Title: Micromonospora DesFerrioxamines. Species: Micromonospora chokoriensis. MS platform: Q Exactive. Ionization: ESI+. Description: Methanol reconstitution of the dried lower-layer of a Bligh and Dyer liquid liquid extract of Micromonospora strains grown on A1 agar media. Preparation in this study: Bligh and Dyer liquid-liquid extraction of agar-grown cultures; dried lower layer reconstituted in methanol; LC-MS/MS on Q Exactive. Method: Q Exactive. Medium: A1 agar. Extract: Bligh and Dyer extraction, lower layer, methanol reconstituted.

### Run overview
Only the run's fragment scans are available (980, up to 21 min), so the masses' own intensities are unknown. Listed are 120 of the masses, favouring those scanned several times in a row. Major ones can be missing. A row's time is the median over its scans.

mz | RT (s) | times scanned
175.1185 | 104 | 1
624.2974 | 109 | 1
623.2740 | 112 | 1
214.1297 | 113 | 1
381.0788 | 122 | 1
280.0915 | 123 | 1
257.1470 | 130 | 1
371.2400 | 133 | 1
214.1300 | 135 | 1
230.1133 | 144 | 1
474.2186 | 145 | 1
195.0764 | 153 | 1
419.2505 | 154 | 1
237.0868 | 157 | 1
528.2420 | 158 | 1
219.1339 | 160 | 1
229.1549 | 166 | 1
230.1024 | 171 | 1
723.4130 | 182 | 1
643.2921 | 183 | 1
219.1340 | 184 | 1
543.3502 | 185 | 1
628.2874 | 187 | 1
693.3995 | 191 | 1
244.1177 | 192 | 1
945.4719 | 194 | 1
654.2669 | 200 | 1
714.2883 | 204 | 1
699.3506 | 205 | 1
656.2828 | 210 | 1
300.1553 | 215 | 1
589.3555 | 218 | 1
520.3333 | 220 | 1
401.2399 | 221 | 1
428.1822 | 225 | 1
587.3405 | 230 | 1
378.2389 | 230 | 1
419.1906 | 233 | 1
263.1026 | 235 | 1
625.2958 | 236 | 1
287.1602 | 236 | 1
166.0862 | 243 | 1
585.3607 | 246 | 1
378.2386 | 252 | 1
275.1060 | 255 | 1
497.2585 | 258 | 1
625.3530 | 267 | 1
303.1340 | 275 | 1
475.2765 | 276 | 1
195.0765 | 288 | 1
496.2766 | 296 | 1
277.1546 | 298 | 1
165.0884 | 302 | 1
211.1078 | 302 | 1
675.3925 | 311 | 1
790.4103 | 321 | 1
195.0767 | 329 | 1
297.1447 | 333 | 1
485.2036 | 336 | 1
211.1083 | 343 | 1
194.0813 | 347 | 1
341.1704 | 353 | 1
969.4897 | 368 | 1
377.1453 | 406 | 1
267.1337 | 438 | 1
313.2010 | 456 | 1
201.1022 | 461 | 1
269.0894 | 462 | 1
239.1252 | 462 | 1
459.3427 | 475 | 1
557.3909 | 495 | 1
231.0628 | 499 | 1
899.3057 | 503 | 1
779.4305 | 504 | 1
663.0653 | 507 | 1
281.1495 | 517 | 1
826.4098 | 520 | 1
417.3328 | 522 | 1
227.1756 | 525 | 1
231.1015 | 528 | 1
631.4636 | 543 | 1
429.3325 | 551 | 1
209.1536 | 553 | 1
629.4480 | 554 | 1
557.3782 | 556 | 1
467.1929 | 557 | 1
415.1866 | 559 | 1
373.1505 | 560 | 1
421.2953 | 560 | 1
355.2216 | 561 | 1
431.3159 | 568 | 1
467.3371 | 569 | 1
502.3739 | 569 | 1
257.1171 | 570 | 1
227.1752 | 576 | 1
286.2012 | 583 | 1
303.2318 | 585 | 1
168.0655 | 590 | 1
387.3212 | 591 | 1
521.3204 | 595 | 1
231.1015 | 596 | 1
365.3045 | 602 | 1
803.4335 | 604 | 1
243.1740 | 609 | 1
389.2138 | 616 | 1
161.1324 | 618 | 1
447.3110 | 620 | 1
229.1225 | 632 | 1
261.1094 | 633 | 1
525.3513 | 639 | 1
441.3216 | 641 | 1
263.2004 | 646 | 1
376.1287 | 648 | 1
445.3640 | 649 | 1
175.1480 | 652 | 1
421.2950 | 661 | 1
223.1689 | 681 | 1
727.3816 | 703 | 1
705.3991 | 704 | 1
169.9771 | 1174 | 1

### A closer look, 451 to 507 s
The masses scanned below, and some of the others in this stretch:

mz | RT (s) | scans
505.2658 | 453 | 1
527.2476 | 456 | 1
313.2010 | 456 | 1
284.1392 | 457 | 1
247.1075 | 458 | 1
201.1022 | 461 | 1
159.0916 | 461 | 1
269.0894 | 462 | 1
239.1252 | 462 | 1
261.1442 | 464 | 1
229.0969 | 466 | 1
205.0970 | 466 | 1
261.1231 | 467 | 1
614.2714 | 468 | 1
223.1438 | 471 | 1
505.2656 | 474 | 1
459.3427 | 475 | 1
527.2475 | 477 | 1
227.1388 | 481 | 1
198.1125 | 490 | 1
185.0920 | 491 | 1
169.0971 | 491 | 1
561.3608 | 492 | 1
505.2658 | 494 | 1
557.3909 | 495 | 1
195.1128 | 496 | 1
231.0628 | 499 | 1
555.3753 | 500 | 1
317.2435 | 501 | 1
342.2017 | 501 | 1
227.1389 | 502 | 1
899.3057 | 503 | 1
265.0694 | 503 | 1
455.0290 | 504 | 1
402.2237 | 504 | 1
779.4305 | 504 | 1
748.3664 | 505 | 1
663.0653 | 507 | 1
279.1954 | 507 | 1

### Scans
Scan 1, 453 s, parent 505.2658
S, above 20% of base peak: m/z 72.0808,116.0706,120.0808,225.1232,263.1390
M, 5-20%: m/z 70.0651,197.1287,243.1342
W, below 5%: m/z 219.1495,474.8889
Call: Ion C25H37N4O7+, likely [M+H]+ of C25H36N4O7; structure open. Confidence 0.98.
Fragment ions: 263.1390 C14H19N2O3+; 243.1342 C11H19N2O4+; 225.1232 C11H17N2O3+; 197.1287 C10H17N2O2+; 120.0808 C8H10N+; 116.0706 C5H10NO2+; 72.0808 C4H10N+; 70.0651 C4H8N+

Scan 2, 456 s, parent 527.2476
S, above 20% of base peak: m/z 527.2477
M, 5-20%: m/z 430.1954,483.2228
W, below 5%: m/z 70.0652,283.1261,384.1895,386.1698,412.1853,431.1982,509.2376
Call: Comes out with scan 1, and the two masses fit one molecule, C25H36N4O7, as [M+H]+ there and [M+Na]+ here. So this ion is probably C25H36N4NaO7+.
Fragment ions: 527.2477 C25H36N4NaO7+ precursor; 509.2376 C25H34N4NaO6+ (H2O lost); 430.1954 C20H29N3NaO6+ (C5H7NO lost); 384.1895 C19H27N3NaO4+ (C6H9NO3 lost); 283.1261 C11H20N2NaO5+; 70.0652 C4H8N+

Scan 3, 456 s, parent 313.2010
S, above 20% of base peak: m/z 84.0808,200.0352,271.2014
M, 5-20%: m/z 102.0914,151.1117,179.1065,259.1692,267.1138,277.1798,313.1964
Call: Mass differences fit 2 H2O to 277.1798, 3 H2O to 259.1692. Small ions: 151.1117 C10H15O+, 102.0914 C5H12NO+, 84.0808 C5H10N+.

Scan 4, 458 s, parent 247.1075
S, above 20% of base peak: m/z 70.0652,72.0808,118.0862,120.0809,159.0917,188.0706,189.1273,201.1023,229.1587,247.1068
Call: [M+H]+ of C13H14N2O3; probably N-Acetyltryptophan, CC(=O)NC(Cc1c[nH]c2ccccc12)C(=O)O or a near isomer. Confidence 0.70.
Possible structures for C13H14N2O3 [M+H]+ (probability): N-Acetyltryptophan, CC(=O)NC(Cc1c[nH]c2ccccc12)C(=O)O, p=0.35; other, p=0.65
Fragment ions: 247.1068 C13H15N2O3+ precursor; 201.1023 C12H13N2O+ (CH2O2 lost); 188.0706 C11H10NO2+ (C2H5NO lost); 159.0917 C10H11N2+ (C3H4O3 lost); 120.0809 C8H10N+ (C5H5NO3 lost); 72.0808 C4H10N+ (C9H5NO3 lost); 70.0652 C4H8N+ (C9H7NO3 lost)

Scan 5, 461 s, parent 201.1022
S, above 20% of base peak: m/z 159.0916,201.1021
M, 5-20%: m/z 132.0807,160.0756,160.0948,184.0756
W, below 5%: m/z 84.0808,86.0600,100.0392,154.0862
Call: Composition C12H13N2O+; not identified further. Confidence 0.99.
Fragment ions: 201.1021 C12H13N2O+ precursor; 184.0756 C12H10NO+ (NH3 lost); 160.0756 C10H10NO+ (C2H3N lost); 159.0916 C10H11N2+ (C2H2O lost); 132.0807 C9H10N+ (C3H3NO lost)

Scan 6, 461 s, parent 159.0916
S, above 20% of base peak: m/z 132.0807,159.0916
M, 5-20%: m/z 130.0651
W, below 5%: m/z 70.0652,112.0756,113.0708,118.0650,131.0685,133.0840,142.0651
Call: Ion C10H11N2+, likely [M+H]+ of C10H10N2; structure open. Confidence 0.78.
Fragment ions: 159.0916 C10H11N2+ precursor; 142.0651 C10H8N+ (NH3 lost); 132.0807 C9H10N+ (HCN lost); 130.0651 C9H8N+ (CH3N lost); 70.0652 C4H8N+ (C6H3N lost)

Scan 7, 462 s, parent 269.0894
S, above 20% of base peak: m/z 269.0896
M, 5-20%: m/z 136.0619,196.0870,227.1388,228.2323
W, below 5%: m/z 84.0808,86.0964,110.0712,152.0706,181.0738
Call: Comes out with scan 4, and the two masses fit one molecule, C13H14N2O3, as [M+H]+ there and [M+Na]+ here. So this ion is probably C13H14N2NaO3+.

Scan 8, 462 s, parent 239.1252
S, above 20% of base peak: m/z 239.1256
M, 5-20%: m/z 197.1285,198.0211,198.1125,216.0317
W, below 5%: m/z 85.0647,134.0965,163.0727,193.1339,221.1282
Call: Small ions: 134.0965 C9H12N+, 85.0647 C5H9O+.

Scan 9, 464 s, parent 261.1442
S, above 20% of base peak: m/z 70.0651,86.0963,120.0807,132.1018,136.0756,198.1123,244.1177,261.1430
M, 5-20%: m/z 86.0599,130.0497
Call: Tentatively gamma-Glutamylleucine, CC(C)CC(NC(=O)CCC(N)C(=O)O)C(=O)O or a related isomer (C11H20N2O5, [M+H]+). Confidence 0.68.
Possible structures for C11H20N2O5 [M+H]+ (probability): gamma-Glutamylleucine, CC(C)CC(NC(=O)CCC(N)C(=O)O)C(=O)O, p=0.34; gamma-Glu-Ile, CCC(C)C(NC(=O)CCC(N)C(=O)O)C(=O)O, p=0.19; 2-[[(4S)-4-amino-4-carboxybutanoyl]amino]hexanoic acid, CCCCC(NC(=O)CCC(N)C(=O)O)C(=O)O, p=0.06; other, p=0.41
Fragment ions: 261.1430 C11H21N2O5+ precursor; 244.1177 C11H18NO5+ (NH3 lost); 198.1123 C10H16NO3+ (CH5NO2 lost); 136.0756 C8H10NO+; 132.1018 C6H14NO2+ (C5H7NO3 lost); 130.0497 C5H8NO3+ (C6H13NO2 lost); 120.0807 C8H10N+; 86.0963 C5H12N+ (C6H9NO5 lost); 86.0599 C4H8NO+ (C7H13NO4 lost); 70.0651 C4H8N+ (C7H13NO5 lost)

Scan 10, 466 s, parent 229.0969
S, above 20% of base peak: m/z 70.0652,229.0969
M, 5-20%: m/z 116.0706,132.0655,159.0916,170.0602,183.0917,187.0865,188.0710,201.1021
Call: Composition C13H13N2O2+; not identified further. Confidence 1.00.
Fragment ions: 229.0969 C13H13N2O2+ precursor; 201.1021 C12H13N2O+ (CO lost); 188.0710 C11H10NO2+ (C2H3N lost); 187.0865 C11H11N2O+ (C2H2O lost); 183.0917 C12H11N2+ (CH2O2 lost); 170.0602 C11H8NO+ (C2H5NO lost); 159.0916 C10H11N2+ (C3H2O2 lost); 70.0652 C4H8N+ (C9H5NO2 lost)

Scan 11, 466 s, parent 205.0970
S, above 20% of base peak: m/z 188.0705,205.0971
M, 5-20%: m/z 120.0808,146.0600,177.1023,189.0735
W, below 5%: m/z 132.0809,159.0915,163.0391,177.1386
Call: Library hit: Tryptophan; C11H12N2O2; [M+H]+; NC(Cc1c[nH]c2ccccc12)C(=O)O. Ambiguous: O=C(O)CNCc1c[nH]c2ccccc12 fits too.
Fragment ions: 205.0971 C11H13N2O2+ precursor; 188.0705 C11H10NO2+ (NH3 lost); 159.0915 C10H11N2+ (CH2O2 lost); 146.0600 C9H8NO+ (C2H5NO lost); 132.0809 C9H10N+ (C2H3NO2 lost)

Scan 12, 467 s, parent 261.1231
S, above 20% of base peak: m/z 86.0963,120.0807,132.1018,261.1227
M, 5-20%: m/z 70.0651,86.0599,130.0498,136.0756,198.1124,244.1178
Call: Composition C14H17N2O3+; not identified further. Confidence 0.99. Class: Carboxylic acids and derivatives.
Fragment ions: 261.1227 C14H17N2O3+ precursor; 136.0756 C8H10NO+ (C6H7NO2 lost); 130.0498 C5H8NO3+ (C9H9N lost); 120.0807 C8H10N+ (C6H7NO3 lost); 86.0963 C5H12N+ (C9H5NO3 lost); 86.0599 C4H8NO+ (C10H9NO2 lost); 70.0651 C4H8N+ (C10H9NO3 lost)

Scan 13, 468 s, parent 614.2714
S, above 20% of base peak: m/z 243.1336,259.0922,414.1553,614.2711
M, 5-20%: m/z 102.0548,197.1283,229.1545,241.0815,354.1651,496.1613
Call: Small ions: 102.0548 C4H8NO2+. Candidate ion formulas, none certain: C31H40N3O10+ 0.28; C26H45N3NaO10S+ 0.12.

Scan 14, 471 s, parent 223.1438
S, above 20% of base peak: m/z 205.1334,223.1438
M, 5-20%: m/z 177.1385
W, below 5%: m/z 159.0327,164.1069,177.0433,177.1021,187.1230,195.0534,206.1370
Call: Composition C12H19N2O2+; not identified further. Confidence 0.99.
Fragment ions: 223.1438 C12H19N2O2+ precursor; 205.1334 C12H17N2O+ (H2O lost); 177.1385 C11H17N2+ (CH2O2 lost); 177.1021 C10H13N2O+ (C2H6O lost); 164.1069 C10H14NO+ (C2H5NO lost)

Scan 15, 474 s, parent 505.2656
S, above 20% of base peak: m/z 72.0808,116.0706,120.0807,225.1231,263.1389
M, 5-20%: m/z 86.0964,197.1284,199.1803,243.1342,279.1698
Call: Ion C25H37N4O7+, likely [M+H]+ of C25H36N4O7; structure open. Confidence 0.98.
Fragment ions: 279.1698 C15H23N2O3+; 263.1389 C14H19N2O3+; 243.1342 C11H19N2O4+; 225.1231 C11H17N2O3+; 199.1803 C11H23N2O+; 197.1284 C10H17N2O2+; 120.0807 C8H10N+; 116.0706 C5H10NO2+; 86.0964 C5H12N+; 72.0808 C4H10N+

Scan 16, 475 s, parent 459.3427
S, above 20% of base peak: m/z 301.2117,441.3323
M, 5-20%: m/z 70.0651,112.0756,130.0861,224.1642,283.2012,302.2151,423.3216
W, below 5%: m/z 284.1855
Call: Tentative composition C24H47N2O6+. Confidence 0.79.
Fragment ions: 441.3323 C24H45N2O5+ (H2O lost); 423.3216 C24H43N2O4+ (2 H2O lost); 301.2117 C15H29N2O4+ (C9H18O2 lost); 284.1855 C15H26NO4+ (C9H21NO2 lost); 283.2012 C15H27N2O3+ (C9H20O3 lost); 224.1642 C13H22NO2+; 130.0861 C6H12NO2+; 112.0756 C6H10NO+; 70.0651 C4H8N+

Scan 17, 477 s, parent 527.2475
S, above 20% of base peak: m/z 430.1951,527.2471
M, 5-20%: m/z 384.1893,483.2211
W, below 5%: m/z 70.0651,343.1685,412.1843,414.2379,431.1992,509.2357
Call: Comes out with scan 15, and together they fit one molecule, C25H36N4O7, as [M+H]+ there and [M+Na]+ here. So this ion is probably C25H36N4NaO7+.
Fragment ions: 527.2471 C25H36N4NaO7+ precursor; 509.2357 C25H34N4NaO6+ (H2O lost); 483.2211 C23H32N4NaO6+ (C2H4O lost); 430.1951 C20H29N3NaO6+ (C5H7NO lost); 414.2379 C23H32N3O4+ (C2H4NNaO3 lost); 412.1843 C20H27N3NaO5+ (C5H9NO2 lost); 384.1893 C19H27N3NaO4+ (C6H9NO3 lost); 70.0651 C4H8N+

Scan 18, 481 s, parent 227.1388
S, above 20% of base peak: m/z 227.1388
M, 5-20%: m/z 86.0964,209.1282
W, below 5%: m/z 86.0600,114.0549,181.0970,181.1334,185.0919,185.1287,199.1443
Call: Ion C11H19N2O3+, likely [M+H]+ of C11H18N2O3; structure open. Confidence 0.76. Class: Carboxylic acids and derivatives.
Fragment ions: 227.1388 C11H19N2O3+ precursor; 209.1282 C11H17N2O2+ (H2O lost); 199.1443 C10H19N2O2+ (CO lost); 185.1287 C9H17N2O2+ (C2H2O lost); 185.0919 C8H13N2O3+ (C3H6 lost); 181.1334 C10H17N2O+ (CH2O2 lost); 181.0970 C9H13N2O2+ (C2H6O lost); 114.0549 C5H8NO2+ (C6H11NO lost); 86.0964 C5H12N+ (C6H7NO3 lost); 86.0600 C4H8NO+ (C7H11NO2 lost)

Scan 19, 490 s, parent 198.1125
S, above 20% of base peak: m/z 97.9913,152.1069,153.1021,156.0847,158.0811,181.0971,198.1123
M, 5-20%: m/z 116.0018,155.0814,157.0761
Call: Composition C10H16NO3+; not identified further.

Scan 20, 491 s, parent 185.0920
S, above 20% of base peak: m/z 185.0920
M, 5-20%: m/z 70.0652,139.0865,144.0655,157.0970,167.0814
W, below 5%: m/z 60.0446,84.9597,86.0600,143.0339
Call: Composition C8H13N2O3+; not identified further. Confidence 1.00.
Fragment ions: 185.0920 C8H13N2O3+ precursor; 167.0814 C8H11N2O2+ (H2O lost); 157.0970 C7H13N2O2+ (CO lost); 144.0655 C6H10NO3+ (C2H3N lost); 139.0865 C7H11N2O+ (CH2O2 lost); 86.0600 C4H8NO+ (C4H5NO2 lost); 70.0652 C4H8N+ (C4H5NO3 lost); 60.0446 C2H6NO+ (C6H7NO2 lost)

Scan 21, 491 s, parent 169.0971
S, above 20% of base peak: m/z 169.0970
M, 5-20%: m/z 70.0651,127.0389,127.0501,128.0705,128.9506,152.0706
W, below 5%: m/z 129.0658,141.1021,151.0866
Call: Composition C8H13N2O2+; not identified further. Confidence 1.00.
Fragment ions: 169.0970 C8H13N2O2+ precursor; 152.0706 C8H10NO2+ (NH3 lost); 151.0866 C8H11N2O+ (H2O lost); 141.1021 C7H13N2O+ (CO lost); 129.0658 C5H9N2O2+ (C3H4 lost); 128.0705 C6H10NO2+ (C2H3N lost); 127.0501 C5H7N2O2+ (C3H6 lost); 70.0651 C4H8N+ (C4H5NO2 lost)

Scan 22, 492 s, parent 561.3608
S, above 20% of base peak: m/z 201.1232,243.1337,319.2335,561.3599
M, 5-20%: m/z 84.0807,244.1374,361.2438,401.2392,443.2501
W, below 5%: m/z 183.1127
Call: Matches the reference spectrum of deferoxamine. Formula C25H48N6O8, ion [M+H]+, structure CC(=O)N(O)CCCCCNC(=O)CCC(=O)N(O)CCCCCNC(=O)CCC(=O)N(O)CCCCCN.
Fragment ions: 561.3599 C25H49N6O8+ precursor; 443.2501 C20H35N4O7+ (C5H14N2O lost); 401.2392 C18H33N4O6+ (C7H16N2O2 lost); 361.2438 C16H33N4O5+; 319.2335 C14H31N4O4+ (*N(O)CCCCCNC(=O)CCC(=O)N(O)CCCCCN); 243.1337 C11H19N2O4+ (*C(=O)CCC(=O)NCCCCCN(O)C(C)=O); 201.1232 C9H17N2O3+; 183.1127 C9H15N2O2+; 84.0807 C5H10N+

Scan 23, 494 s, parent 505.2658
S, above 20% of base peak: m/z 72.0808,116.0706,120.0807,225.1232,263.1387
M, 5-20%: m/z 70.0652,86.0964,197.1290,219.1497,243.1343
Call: Ion C25H37N4O7+, likely [M+H]+ of C25H36N4O7; structure open. Confidence 0.98.
Fragment ions: 263.1387 C14H19N2O3+; 243.1343 C11H19N2O4+; 225.1232 C11H17N2O3+; 219.1497 C13H19N2O+; 197.1290 C10H17N2O2+; 120.0807 C8H10N+; 116.0706 C5H10NO2+; 86.0964 C5H12N+; 72.0808 C4H10N+; 70.0652 C4H8N+

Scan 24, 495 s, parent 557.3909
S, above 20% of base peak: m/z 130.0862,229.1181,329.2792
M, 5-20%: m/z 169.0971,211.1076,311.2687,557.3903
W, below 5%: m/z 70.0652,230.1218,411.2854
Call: Candidate ion formulas, none certain: C28H53N4O7+ 0.66. If right, neutral C28H52N4O7, [M+H]+. If C28H53N4O7+: assigned product ions: 411.2854 C22H39N2O5+, 329.2792 C18H37N2O3+, 311.2687 C18H35N2O2+, 229.1181 C10H17N2O4+, 211.1076 C10H15N2O3+, 169.0971 C8H13N2O2+, 130.0862 C6H12NO2+, 70.0652 C4H8N+.

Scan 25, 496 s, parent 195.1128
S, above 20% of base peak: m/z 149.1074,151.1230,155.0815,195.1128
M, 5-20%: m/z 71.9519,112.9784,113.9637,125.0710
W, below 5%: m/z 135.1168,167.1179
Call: Composition C10H15N2O2+; not identified further. Confidence 0.99.
Fragment ions: 195.1128 C10H15N2O2+ precursor; 167.1179 C9H15N2O+ (CO lost); 155.0815 C7H11N2O2+ (C3H4 lost); 151.1230 C9H15N2+ (CO2 lost); 149.1074 C9H13N2+ (CH2O2 lost); 125.0710 C6H9N2O+ (C4H6O lost)

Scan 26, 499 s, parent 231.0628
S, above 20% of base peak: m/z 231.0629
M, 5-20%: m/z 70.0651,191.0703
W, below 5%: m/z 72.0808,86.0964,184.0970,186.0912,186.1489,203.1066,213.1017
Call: Small ions: 86.0964 C5H12N+, 72.0808 C4H10N+, 70.0651 C4H8N+.

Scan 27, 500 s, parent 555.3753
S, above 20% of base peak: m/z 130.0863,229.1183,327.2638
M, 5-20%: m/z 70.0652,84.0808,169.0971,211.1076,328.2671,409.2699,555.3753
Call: Tentative composition C28H51N4O7+. Confidence 0.64.
Fragment ions: 555.3753 C28H51N4O7+ precursor; 409.2699 C22H37N2O5+ (C6H14N2O2 lost); 327.2638 C18H35N2O3+; 229.1183 C10H17N2O4+; 211.1076 C10H15N2O3+; 169.0971 C8H13N2O2+; 130.0863 C6H12NO2+; 84.0808 C5H10N+; 70.0652 C4H8N+

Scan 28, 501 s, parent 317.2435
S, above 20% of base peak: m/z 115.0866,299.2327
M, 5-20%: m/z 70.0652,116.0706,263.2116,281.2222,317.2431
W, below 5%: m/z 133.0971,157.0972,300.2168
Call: [M+H]+ of C16H32N2O4; probably 3-hydroxyundecanoyl ornithine, CCCCCCCCC(O)CC(=O)NC(CCCN)C(=O)O or a near isomer. Confidence 0.79.
Fragment ions: 317.2431 C16H33N2O4+ precursor; 300.2168 C16H30NO4+ (NH3 lost); 299.2327 C16H31N2O3+ (H2O lost); 281.2222 C16H29N2O2+ (2 H2O lost); 263.2116 C16H27N2O+ (3 H2O lost); 116.0706 C5H10NO2+; 115.0866 C5H11N2O+; 70.0652 C4H8N+

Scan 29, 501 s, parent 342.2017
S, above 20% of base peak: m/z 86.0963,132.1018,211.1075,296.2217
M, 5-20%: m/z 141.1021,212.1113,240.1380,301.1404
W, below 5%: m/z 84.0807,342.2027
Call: Ion C16H28N3O5+, likely [M+H]+ of C16H27N3O5; structure open. Confidence 0.94.
Fragment ions: 342.2027 C16H28N3O5+ precursor; 211.1075 C10H15N2O3+ (C6H13NO2 lost); 141.1021 C7H13N2O+; 132.1018 C6H14NO2+; 86.0963 C5H12N+

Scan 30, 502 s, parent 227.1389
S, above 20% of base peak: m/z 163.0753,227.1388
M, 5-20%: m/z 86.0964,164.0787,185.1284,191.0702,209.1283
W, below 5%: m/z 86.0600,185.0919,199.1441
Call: Composition C11H19N2O3+; not identified further. Confidence 0.97.
Fragment ions: 227.1388 C11H19N2O3+ precursor; 209.1283 C11H17N2O2+ (H2O lost); 199.1441 C10H19N2O2+ (CO lost); 185.1284 C9H17N2O2+ (C2H2O lost); 185.0919 C8H13N2O3+ (C3H6 lost); 163.0753 C10H11O2+; 86.0964 C5H12N+ (C6H7NO3 lost); 86.0600 C4H8NO+ (C7H11NO2 lost)

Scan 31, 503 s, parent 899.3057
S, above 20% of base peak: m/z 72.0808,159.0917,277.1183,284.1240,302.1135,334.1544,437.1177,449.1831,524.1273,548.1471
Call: Small ions: 159.0917 C10H11N2+, 72.0808 C4H10N+.

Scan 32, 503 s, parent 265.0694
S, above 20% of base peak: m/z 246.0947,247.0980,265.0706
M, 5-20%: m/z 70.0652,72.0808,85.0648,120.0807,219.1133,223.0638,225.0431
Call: Small ions: 85.0648 C5H9O+, 72.0808 C4H10N+, 70.0652 C4H8N+.

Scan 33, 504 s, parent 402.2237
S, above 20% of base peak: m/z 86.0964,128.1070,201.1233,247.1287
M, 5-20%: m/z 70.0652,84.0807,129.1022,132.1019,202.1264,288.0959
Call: Tentative composition C18H32N3O7+. Confidence 0.61.
Fragment ions: 247.1287 C10H19N2O5+ (C8H13NO2 lost); 201.1233 C9H17N2O3+; 132.1019 C6H14NO2+; 129.1022 C6H13N2O+; 128.1070 C7H14NO+; 86.0964 C5H12N+; 84.0807 C5H10N+; 70.0652 C4H8N+

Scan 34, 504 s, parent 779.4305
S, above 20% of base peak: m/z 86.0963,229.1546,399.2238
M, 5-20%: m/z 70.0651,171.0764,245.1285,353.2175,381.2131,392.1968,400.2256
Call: Small ions: 171.0764 C7H11N2O3+, 86.0963 C5H12N+, 70.0651 C4H8N+.

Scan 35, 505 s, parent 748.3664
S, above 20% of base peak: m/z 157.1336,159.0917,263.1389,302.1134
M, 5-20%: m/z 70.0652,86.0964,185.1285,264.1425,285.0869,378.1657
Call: Ion C38H50N7O9+, likely [M+H]+ of C38H49N7O9; structure open. Confidence 0.88.
Possible structures (probability): CCC(C)C(NC(=O)C(Cc1c[nH]c2ccccc12)NC(=O)C(N)CC(=O)O)C(=O)NC(C)C(=O)N1CCCC1C(=O)NC(Cc1ccccc1)C(=O)O as [M+H]+ (in silico), p=0.11; NC(Cc1ccccc1)C(=O)NC(CO)C(=O)NC(Cc1ccccc1)C(=O)NC(CO)C(=O)N1CCCC1C(=O)NC(Cc1ccccc1)C(=O)O as [M+NH4]+, p=0.08; other, p=0.81
Fragment ions: 378.1657 C18H24N3O6+; 302.1134 C15H16N3O4+; 285.0869 C15H13N2O4+; 263.1389 C14H19N2O3+; 185.1285 C9H17N2O2+; 159.0917 C10H11N2+; 157.1336 C8H17N2O+; 86.0964 C5H12N+; 70.0652 C4H8N+

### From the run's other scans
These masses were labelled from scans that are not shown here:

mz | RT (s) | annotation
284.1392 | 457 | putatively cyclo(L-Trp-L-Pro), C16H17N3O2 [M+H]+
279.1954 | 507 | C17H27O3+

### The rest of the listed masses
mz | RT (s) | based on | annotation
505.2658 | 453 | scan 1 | probably C25H36N4O7 [M+H]+
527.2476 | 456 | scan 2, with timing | probably [M+Na]+ of the molecule that gives 505.2658 (C25H36N4O7)
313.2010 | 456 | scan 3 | unknown
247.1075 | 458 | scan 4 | likely N-Acetyltryptophan or an isomer, C13H14N2O3 [M+H]+
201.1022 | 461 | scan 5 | C12H13N2O+
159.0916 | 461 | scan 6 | probably C10H10N2 [M+H]+
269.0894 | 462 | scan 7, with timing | probably [M+Na]+ of the molecule that gives 247.1075 (likely N-Acetyltryptophan or an isomer)
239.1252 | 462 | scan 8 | unknown
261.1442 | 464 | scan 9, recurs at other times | tentatively gamma-Glutamylleucine or an isomer, C11H20N2O5 [M+H]+ (perhaps background, or a peak's tail)
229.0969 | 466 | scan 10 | C13H13N2O2+
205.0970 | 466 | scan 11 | putatively Tryptophan or an isomer, C11H12N2O2 [M+H]+
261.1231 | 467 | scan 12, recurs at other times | C14H17N2O3+ (perhaps background, or a peak's tail)
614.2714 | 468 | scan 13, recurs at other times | unknown (perhaps background, or a peak's tail)
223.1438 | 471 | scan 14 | C12H19N2O2+
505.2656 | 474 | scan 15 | probably C25H36N4O7 [M+H]+
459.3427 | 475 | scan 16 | tentatively C24H47N2O6+
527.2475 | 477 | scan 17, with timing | probably [M+Na]+ of the molecule that gives 505.2656 (C25H36N4O7)
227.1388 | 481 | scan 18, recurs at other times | probably C11H18N2O3 [M+H]+ (perhaps background, or a peak's tail)
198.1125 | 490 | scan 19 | probably C10H16NO3+
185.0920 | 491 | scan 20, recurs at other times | C8H13N2O3+ (perhaps background, or a peak's tail)
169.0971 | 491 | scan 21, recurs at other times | C8H13N2O2+ (perhaps background, or a peak's tail)
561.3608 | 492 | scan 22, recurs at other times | putatively deferoxamine, C25H48N6O8 [M+H]+ (perhaps background, or a peak's tail)
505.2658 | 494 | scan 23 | probably C25H36N4O7 [M+H]+
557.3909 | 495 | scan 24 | unknown
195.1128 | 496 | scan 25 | C10H15N2O2+
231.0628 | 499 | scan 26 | unknown
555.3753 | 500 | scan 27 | tentatively C28H51N4O7+
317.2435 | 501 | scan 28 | likely 3-hydroxyundecanoyl ornithine or an isomer, C16H32N2O4 [M+H]+
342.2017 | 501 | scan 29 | probably C16H27N3O5 [M+H]+
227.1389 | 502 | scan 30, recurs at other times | C11H19N2O3+ (perhaps background, or a peak's tail)
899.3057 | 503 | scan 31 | unknown
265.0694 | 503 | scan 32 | unknown
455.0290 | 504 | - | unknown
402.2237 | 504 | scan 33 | tentatively C18H32N3O7+
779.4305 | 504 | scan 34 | unknown
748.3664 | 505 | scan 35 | probably C38H49N7O9 [M+H]+
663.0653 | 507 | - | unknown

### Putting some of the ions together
- At 453 s, 2 masses probably come from one molecule, C25H36N4O7: 505.2658 [M+H]+ and 527.2476 [M+Na]+.
- At 458 s, 2 masses probably come from one molecule, likely N-Acetyltryptophan or an isomer (C13H14N2O3): 247.1075 [M+H]+ and 269.0894 [M+Na]+.
- At 474 s, 2 masses probably come from one molecule, C25H36N4O7: 505.2656 [M+H]+ and 527.2475 [M+Na]+.